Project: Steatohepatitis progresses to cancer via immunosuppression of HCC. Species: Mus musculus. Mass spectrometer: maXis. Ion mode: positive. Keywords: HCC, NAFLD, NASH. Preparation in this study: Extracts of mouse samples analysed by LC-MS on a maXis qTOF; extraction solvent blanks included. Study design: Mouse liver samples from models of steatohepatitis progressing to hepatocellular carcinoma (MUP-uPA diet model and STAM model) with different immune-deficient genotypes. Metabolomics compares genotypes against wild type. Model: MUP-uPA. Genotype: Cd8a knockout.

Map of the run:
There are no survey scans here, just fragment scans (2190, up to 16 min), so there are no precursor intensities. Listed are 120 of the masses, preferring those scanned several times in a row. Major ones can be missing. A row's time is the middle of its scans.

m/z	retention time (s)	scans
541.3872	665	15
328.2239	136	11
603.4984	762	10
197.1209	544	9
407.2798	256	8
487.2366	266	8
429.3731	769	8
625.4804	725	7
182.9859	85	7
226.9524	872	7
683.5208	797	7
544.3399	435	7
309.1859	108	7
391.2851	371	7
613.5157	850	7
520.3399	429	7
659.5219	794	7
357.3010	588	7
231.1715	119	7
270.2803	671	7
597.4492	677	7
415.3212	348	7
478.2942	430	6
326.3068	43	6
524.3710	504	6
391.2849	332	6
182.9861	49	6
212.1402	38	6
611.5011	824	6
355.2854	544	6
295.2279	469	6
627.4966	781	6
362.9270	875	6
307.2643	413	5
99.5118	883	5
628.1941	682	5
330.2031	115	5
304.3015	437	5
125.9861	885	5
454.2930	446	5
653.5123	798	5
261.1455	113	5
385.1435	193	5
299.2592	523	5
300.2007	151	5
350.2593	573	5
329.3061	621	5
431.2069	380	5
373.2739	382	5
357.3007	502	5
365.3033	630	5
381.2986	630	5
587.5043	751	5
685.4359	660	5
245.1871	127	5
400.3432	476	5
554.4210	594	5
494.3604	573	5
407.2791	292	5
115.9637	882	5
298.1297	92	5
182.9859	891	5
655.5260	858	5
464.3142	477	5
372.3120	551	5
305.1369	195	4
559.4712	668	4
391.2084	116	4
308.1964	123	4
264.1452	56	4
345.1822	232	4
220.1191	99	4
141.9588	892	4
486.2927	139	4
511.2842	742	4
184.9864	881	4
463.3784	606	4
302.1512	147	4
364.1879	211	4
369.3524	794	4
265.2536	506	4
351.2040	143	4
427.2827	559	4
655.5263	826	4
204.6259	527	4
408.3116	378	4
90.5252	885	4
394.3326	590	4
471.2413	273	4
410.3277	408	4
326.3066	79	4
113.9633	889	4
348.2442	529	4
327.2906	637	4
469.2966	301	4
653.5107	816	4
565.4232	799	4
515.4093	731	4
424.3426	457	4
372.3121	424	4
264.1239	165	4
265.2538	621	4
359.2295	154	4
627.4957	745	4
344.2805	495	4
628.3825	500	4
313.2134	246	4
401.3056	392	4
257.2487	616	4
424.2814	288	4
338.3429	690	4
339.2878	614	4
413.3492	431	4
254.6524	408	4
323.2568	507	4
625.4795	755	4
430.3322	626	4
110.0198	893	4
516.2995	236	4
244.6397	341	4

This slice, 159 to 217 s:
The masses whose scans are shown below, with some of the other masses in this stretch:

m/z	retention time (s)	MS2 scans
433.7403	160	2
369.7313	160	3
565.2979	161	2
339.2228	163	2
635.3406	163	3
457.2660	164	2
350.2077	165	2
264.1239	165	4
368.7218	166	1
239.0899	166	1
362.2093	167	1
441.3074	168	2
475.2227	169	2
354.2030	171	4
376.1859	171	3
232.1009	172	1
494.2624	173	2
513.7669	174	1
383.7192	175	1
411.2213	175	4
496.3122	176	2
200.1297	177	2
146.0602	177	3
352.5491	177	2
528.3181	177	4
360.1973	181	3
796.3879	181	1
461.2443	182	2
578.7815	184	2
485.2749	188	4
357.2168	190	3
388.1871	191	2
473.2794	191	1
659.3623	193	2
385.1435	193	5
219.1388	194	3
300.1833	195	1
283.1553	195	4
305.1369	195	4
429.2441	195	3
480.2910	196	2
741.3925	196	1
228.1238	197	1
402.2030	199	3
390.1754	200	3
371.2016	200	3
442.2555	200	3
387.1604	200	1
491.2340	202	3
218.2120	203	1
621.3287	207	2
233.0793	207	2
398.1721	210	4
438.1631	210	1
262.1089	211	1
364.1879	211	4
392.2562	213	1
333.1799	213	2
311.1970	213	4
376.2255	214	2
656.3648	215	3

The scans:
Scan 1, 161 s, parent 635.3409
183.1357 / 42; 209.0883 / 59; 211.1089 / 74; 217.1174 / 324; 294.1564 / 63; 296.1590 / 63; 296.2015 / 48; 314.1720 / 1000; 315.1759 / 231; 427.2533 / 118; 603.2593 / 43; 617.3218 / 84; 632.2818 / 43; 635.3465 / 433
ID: C30H47N6O9+; most likely C30H46N6O9 as [M+H]+. No structure assigned.
Peaks:
  183.1357 = C7H15N6+
  209.0883 = C5H13N4O5+
  211.1089 = C10H15N2O3+
  296.2015 = C20H26NO+
  314.1720 = C14H24N3O5+
  635.3465 = C30H47N6O9+ precursor

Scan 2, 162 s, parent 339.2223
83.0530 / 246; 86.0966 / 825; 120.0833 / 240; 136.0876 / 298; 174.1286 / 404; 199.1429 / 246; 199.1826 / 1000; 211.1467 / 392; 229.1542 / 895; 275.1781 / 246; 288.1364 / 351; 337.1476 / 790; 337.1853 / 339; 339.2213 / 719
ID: Small ions: 174.1286 C12H16N+, 86.0966 C5H12N+. Often a marker: 86.0966 (leucine or isoleucine immonium); isomers are possible. Formula: undetermined. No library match.

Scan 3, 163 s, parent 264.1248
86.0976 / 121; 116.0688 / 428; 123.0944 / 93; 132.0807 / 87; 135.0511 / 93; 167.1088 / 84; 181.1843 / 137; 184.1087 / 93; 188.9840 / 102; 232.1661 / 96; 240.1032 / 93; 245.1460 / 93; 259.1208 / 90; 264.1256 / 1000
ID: Small ions: 132.0807 C9H10N+, 86.0976 C5H12N+. Often a marker: 86.0976 (leucine or isoleucine immonium); isomers are possible. Formula: undetermined. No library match.

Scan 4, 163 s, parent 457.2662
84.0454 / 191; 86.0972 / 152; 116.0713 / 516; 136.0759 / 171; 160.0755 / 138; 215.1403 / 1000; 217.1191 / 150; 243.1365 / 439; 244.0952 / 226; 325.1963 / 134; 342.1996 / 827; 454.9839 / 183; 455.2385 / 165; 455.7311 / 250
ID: Tentative composition C21H37N4O7+.
Peaks:
  84.0454 = C4H6NO+
  86.0972 = C5H12N+
  116.0713 = C5H10NO2+
  136.0759 = C8H10NO+
  160.0755 = C10H10NO+
  215.1403 = C10H19N2O3+
  217.1191 = C9H17N2O4+
  325.1963 = C13H29N2O7+

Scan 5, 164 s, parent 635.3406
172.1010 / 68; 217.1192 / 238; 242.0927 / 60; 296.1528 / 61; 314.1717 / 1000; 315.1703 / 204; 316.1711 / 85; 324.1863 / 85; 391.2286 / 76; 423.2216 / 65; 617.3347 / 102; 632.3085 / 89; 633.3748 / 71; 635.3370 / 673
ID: Tentative composition C30H47N6O9+. A better scan would help confirm this.
Peaks:
  242.0927 = C13H12N3O2+
  314.1717 = C14H24N3O5+
  315.1703 = C18H23N2O3+
  324.1863 = C11H26N5O6+
  635.3370 = C30H47N6O9+ precursor

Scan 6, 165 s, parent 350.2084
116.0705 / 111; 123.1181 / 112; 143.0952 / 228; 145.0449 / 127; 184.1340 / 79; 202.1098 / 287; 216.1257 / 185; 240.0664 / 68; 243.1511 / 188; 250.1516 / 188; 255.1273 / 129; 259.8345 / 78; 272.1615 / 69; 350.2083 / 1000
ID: Tentative composition C18H28N3O4+. A better scan would help confirm this.

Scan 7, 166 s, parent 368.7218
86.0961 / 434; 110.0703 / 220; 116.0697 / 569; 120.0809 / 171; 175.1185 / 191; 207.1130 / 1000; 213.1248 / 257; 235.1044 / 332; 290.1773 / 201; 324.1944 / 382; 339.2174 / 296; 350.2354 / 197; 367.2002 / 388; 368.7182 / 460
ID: Small ions: 120.0809 C8H10N+, 116.0697 C5H10NO2+, 86.0961 C5H12N+. Often a marker: 120.0809 (phenylalanine immonium), 86.0961 (leucine or isoleucine immonium); isomers are possible. Formula: undetermined. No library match.

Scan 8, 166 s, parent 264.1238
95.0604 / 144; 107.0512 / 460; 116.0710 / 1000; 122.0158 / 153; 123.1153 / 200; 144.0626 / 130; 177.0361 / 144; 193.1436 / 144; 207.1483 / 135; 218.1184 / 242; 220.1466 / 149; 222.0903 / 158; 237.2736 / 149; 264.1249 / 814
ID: C14H18NO4+; most likely C14H17NO4 as [M+H]+. No structure assigned.

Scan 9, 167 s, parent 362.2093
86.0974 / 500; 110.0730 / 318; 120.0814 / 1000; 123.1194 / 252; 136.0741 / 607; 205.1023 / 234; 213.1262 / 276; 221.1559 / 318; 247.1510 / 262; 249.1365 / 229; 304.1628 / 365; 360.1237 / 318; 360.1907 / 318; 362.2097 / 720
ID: C19H28N3O4+; most likely C19H27N3O4 as [M+H]+. No structure assigned. A better scan would help confirm this.
Peaks:
  86.0974 = C5H12N+
  120.0814 = C8H10N+
  205.1023 = C16H13+
  249.1365 = C14H19NO3+•
  362.2097 = C19H28N3O4+ precursor

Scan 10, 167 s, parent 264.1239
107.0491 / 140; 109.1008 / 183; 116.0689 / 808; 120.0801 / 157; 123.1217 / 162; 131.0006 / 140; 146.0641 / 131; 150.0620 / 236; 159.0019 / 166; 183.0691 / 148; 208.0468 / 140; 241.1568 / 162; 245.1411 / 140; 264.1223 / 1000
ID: C14H18NO4+; most likely C14H17NO4 as [M+H]+. No structure assigned. Much of the strong signal is not assigned to this ion.

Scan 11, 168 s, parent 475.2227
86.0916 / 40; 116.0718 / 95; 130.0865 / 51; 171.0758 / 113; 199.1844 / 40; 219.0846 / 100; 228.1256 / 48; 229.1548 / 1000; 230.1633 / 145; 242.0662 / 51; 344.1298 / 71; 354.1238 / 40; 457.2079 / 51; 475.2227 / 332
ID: Tentative composition C20H35N4O7S+.
Peaks:
  116.0718 = C5H10NO2+
  130.0865 = C6H12NO2+
  171.0758 = C7H11N2O3+
  219.0846 = C13H15OS+
  229.1548 = C11H21N2O3+
  242.0662 = C10H12NO6+
  475.2227 = C20H35N4O7S+ precursor

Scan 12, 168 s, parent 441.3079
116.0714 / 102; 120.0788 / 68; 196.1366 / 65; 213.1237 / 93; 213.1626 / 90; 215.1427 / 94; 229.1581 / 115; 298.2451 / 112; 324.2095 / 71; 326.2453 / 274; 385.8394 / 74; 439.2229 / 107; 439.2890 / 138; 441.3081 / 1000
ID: C22H41N4O5+; most likely C22H40N4O5 as [M+H]+. No structure assigned. A better scan would help confirm this.
Peaks:
  116.0714 = C5H10NO2+
  213.1237 = C10H17N2O3+
  213.1626 = C16H21+
  215.1427 = C15H19O+
  229.1581 = C16H21O+
  324.2095 = C20H26N3O+
  326.2453 = C17H32N3O3+
  441.3081 = C22H41N4O5+ precursor

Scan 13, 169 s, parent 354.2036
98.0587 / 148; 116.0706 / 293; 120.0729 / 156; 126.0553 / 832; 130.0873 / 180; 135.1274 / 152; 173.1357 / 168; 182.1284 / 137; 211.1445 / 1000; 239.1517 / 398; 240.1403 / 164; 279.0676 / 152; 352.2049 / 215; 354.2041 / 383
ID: Tentative composition C17H28N3O5+. A better scan would help confirm this.
Peaks:
  116.0706 = C5H10NO2+
  126.0553 = C6H8NO2+
  130.0873 = C6H12NO2+
  182.1284 = C9H16N3O+
  211.1445 = C11H19N2O2+
  239.1517 = C13H21NO3+•
  354.2041 = C17H28N3O5+ precursor

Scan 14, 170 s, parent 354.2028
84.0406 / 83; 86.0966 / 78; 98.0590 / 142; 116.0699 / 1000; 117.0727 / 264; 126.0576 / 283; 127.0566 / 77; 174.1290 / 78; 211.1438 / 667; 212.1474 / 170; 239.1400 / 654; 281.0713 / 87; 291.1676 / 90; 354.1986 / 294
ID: C17H28N3O5+; most likely C17H27N3O5 as [M+H]+. No structure assigned. A better scan would help confirm this.
Peaks:
  86.0966 = C5H12N+
  116.0699 = C5H10NO2+
  174.1290 = C12H16N+
  211.1438 = C11H19N2O2+
  239.1400 = C12H19N2O3+
  354.1986 = C17H28N3O5+ precursor

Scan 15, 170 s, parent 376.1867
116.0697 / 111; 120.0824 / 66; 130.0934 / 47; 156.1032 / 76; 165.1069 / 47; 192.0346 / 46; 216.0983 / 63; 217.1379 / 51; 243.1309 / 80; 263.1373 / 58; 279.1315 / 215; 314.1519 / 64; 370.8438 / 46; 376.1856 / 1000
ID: Elutes with scan 14, and together they fit one molecule, C17H27N3O5, as [M+H]+ there and [M+Na]+ here. Without that clue: Tentative composition C19H26N3O5+. Another ion of the same compound would help confirm this.

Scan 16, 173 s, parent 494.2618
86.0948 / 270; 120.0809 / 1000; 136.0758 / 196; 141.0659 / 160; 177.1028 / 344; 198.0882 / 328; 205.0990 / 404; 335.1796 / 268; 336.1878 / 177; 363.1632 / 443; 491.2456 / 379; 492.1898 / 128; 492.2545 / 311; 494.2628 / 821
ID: C23H36N5O7+; most likely C23H35N5O7 as [M+H]+. No structure assigned. Class: Polypeptides.
Peaks:
  120.0809 = C8H10N+
  136.0758 = C8H10NO+
  141.0659 = C6H9N2O2+
  177.1028 = C10H13N2O+
  198.0882 = C8H12N3O3+
  336.1878 = C12H26N5O6+
  494.2628 = C23H36N5O7+ precursor

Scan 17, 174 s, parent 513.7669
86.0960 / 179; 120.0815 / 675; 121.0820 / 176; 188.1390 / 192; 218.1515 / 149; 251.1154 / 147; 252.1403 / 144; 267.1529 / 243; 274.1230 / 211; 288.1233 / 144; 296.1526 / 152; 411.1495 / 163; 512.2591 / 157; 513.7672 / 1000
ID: Small ions: 120.0815 C8H10N+, 86.0960 C5H12N+. Often a marker: 120.0815 (phenylalanine immonium), 86.0960 (leucine or isoleucine immonium); isomers are possible. Formula: undetermined. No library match.

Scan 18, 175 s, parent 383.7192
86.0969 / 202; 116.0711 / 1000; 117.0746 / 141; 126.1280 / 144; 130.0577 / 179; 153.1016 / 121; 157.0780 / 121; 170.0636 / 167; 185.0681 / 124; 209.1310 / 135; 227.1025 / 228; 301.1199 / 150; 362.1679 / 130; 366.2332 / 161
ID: Small ions: 126.1280 C8H16N+, 116.0711 C5H10NO2+, 86.0969 C5H12N+. Often a marker: 86.0969 (leucine or isoleucine immonium); isomers are possible. Formula: undetermined. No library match.

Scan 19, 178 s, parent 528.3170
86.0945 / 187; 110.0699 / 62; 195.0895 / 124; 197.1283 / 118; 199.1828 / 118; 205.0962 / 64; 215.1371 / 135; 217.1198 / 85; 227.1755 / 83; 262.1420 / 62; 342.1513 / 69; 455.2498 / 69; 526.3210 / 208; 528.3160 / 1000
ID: Formula: undetermined. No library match.

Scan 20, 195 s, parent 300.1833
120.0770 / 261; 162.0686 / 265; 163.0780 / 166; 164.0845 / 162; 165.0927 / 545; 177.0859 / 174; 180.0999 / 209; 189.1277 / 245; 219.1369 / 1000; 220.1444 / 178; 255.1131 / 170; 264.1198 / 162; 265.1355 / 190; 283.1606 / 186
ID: Tentative composition C15H26NO5+. A better scan would help confirm this.

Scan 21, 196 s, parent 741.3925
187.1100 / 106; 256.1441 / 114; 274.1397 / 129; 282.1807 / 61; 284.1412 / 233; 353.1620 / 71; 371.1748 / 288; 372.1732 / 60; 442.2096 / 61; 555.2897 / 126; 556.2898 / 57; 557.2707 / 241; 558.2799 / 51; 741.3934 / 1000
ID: C36H53N8O9+; most likely C36H52N8O9 as [M+H]+. No structure assigned. Class: Polypeptides.
Peaks:
  187.1100 = C11H13N3+•
  256.1441 = C15H18N3O+
  282.1807 = C14H24N3O3+
  558.2799 = C29H40N3O8+
  741.3934 = C36H53N8O9+ precursor
Structure candidates for C36H52N8O9 [M+H]+, most likely first:
  0.12 CCC(C)C(NC(=O)C(C)N)C(=O)N1CCCC1C(=O)NC(Cc1c[nH]c2ccccc12)C(=O)NC(CO)C(=O)N1CCCC1C(=O)NC(C)C(=O)O (in silico)
  0.88 something else

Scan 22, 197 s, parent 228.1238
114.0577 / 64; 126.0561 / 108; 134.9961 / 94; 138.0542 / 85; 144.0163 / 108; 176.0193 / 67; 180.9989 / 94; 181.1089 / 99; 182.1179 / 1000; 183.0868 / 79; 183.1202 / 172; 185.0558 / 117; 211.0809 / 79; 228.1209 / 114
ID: The ion is C11H18NO4+.
Peaks:
  126.0561 = C6H8NO2+
  138.0542 = C7H8NO2+ loss of C4H10O2
  182.1179 = C10H16NO2+ loss of CH2O2
  228.1209 = C11H18NO4+ precursor

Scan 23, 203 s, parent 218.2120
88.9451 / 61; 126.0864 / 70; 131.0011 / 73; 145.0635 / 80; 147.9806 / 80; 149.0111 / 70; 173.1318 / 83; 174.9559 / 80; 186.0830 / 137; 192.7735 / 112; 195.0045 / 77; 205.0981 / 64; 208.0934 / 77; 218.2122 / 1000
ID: Tentative composition C12H28NO2+.

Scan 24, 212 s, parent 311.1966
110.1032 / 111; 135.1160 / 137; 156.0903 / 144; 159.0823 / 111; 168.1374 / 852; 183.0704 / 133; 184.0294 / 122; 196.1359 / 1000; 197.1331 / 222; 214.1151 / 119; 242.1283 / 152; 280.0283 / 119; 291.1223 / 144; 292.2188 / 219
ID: Tentative composition C16H27N2O4+. A better scan would help confirm this. Much of the strong signal is not assigned to this ion.

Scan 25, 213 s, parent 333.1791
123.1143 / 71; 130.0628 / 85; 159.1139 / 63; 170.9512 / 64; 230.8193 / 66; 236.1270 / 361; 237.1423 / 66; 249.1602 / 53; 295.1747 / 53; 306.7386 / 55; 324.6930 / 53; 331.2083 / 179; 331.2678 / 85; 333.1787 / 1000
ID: Tentative composition C16H26N2NaO4+.

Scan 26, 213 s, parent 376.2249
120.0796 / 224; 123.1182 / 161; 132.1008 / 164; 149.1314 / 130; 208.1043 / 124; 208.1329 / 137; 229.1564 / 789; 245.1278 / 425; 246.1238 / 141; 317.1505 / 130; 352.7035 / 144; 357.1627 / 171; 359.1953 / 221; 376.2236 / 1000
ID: Tentative composition C20H30N3O4+. A better scan would help confirm this.

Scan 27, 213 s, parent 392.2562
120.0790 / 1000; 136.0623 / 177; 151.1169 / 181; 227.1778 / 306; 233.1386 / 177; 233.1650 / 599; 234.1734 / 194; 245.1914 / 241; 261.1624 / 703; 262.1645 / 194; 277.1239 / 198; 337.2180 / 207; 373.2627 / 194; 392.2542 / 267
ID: C21H34N3O4+; most likely C21H33N3O4 as [M+H]+. No structure assigned.

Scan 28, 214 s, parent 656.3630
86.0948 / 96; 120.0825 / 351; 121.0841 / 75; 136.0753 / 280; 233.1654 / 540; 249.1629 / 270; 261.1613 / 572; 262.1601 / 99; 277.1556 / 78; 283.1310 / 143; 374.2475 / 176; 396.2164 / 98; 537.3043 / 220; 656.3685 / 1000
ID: C34H50N5O8+; most likely C34H49N5O8 as [M+H]+. No structure assigned.
Peaks:
  136.0753 = C8H10NO+
  233.1654 = C14H21N2O+
  249.1629 = C19H21+
  261.1613 = C15H21N2O2+
  262.1601 = C19H20N+
  277.1556 = C15H21N2O3+
  374.2475 = C26H32NO+
  396.2164 = C24H30NO4+
  656.3685 = C34H50N5O8+ precursor
Structure candidates for C34H49N5O8 [M+H]+, most likely first:
  0.11 CC(C)CC(NC(=O)C(N)Cc1ccccc1)C(=O)NC(CC(C)C)C(=O)NC(Cc1ccc(O)cc1)C(=O)NC(C(=O)O)C(C)O (in silico)
  0.89 something else

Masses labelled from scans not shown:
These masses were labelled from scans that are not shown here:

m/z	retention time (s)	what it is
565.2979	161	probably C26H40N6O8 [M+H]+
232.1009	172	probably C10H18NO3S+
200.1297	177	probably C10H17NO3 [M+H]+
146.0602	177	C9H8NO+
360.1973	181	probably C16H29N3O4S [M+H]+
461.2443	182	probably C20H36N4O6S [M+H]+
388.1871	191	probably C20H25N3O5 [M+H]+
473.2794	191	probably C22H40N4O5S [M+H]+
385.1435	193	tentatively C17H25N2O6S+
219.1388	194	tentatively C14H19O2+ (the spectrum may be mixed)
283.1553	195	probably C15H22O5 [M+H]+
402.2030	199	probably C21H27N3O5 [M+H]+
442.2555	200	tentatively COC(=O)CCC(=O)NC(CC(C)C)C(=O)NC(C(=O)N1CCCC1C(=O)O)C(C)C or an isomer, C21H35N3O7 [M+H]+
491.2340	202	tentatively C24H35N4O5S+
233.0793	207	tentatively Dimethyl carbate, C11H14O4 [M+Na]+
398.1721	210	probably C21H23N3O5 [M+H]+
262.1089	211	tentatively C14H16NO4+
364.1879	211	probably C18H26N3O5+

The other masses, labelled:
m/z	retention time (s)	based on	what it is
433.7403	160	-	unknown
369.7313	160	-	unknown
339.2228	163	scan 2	unknown
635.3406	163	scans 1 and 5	probably C30H46N6O9 [M+H]+
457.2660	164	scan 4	tentatively C21H37N4O7+
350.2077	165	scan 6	tentatively C18H28N3O4+
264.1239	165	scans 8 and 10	probably C14H17NO4 [M+H]+
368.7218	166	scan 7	unknown
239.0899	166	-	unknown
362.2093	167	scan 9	probably C19H27N3O4 [M+H]+
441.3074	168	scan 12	probably C22H40N4O5 [M+H]+
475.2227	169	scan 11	tentatively C20H35N4O7S+
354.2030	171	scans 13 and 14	probably C17H27N3O5 [M+H]+
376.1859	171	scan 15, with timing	tentatively C19H26N3O5+, though it may just be [M+Na]+ of the molecule that gives 354.2030 (C17H27N3O5)
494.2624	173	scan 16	probably C23H35N5O7 [M+H]+
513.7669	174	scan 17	unknown
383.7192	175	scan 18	unknown
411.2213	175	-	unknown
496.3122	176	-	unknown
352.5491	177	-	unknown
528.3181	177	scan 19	unknown
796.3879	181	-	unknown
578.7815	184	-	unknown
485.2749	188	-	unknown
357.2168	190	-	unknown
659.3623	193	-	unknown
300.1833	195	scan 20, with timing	probably [M+NH4]+ of the molecule that gives 283.1553 (C15H22O5)
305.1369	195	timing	probably [M+Na]+ of the molecule that gives 283.1553 (C15H22O5)
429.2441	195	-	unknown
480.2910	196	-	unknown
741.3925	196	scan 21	probably C36H52N8O9 [M+H]+
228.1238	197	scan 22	C11H18NO4+
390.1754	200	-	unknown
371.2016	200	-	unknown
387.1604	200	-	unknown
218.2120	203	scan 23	tentatively C12H28NO2+
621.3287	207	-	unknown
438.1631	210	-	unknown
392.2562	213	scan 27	probably C21H33N3O4 [M+H]+
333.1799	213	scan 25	tentatively C16H26N2NaO4+
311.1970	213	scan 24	tentatively C16H27N2O4+ (the spectrum may be mixed)
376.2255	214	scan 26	tentatively C20H30N3O4+
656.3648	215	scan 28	probably C34H49N5O8 [M+H]+

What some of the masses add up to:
- At 195 s, 3 masses probably come from one molecule, C15H22O5: 283.1553 [M+H]+, 305.1369 [M+Na]+ and 300.1833 [M+NH4]+.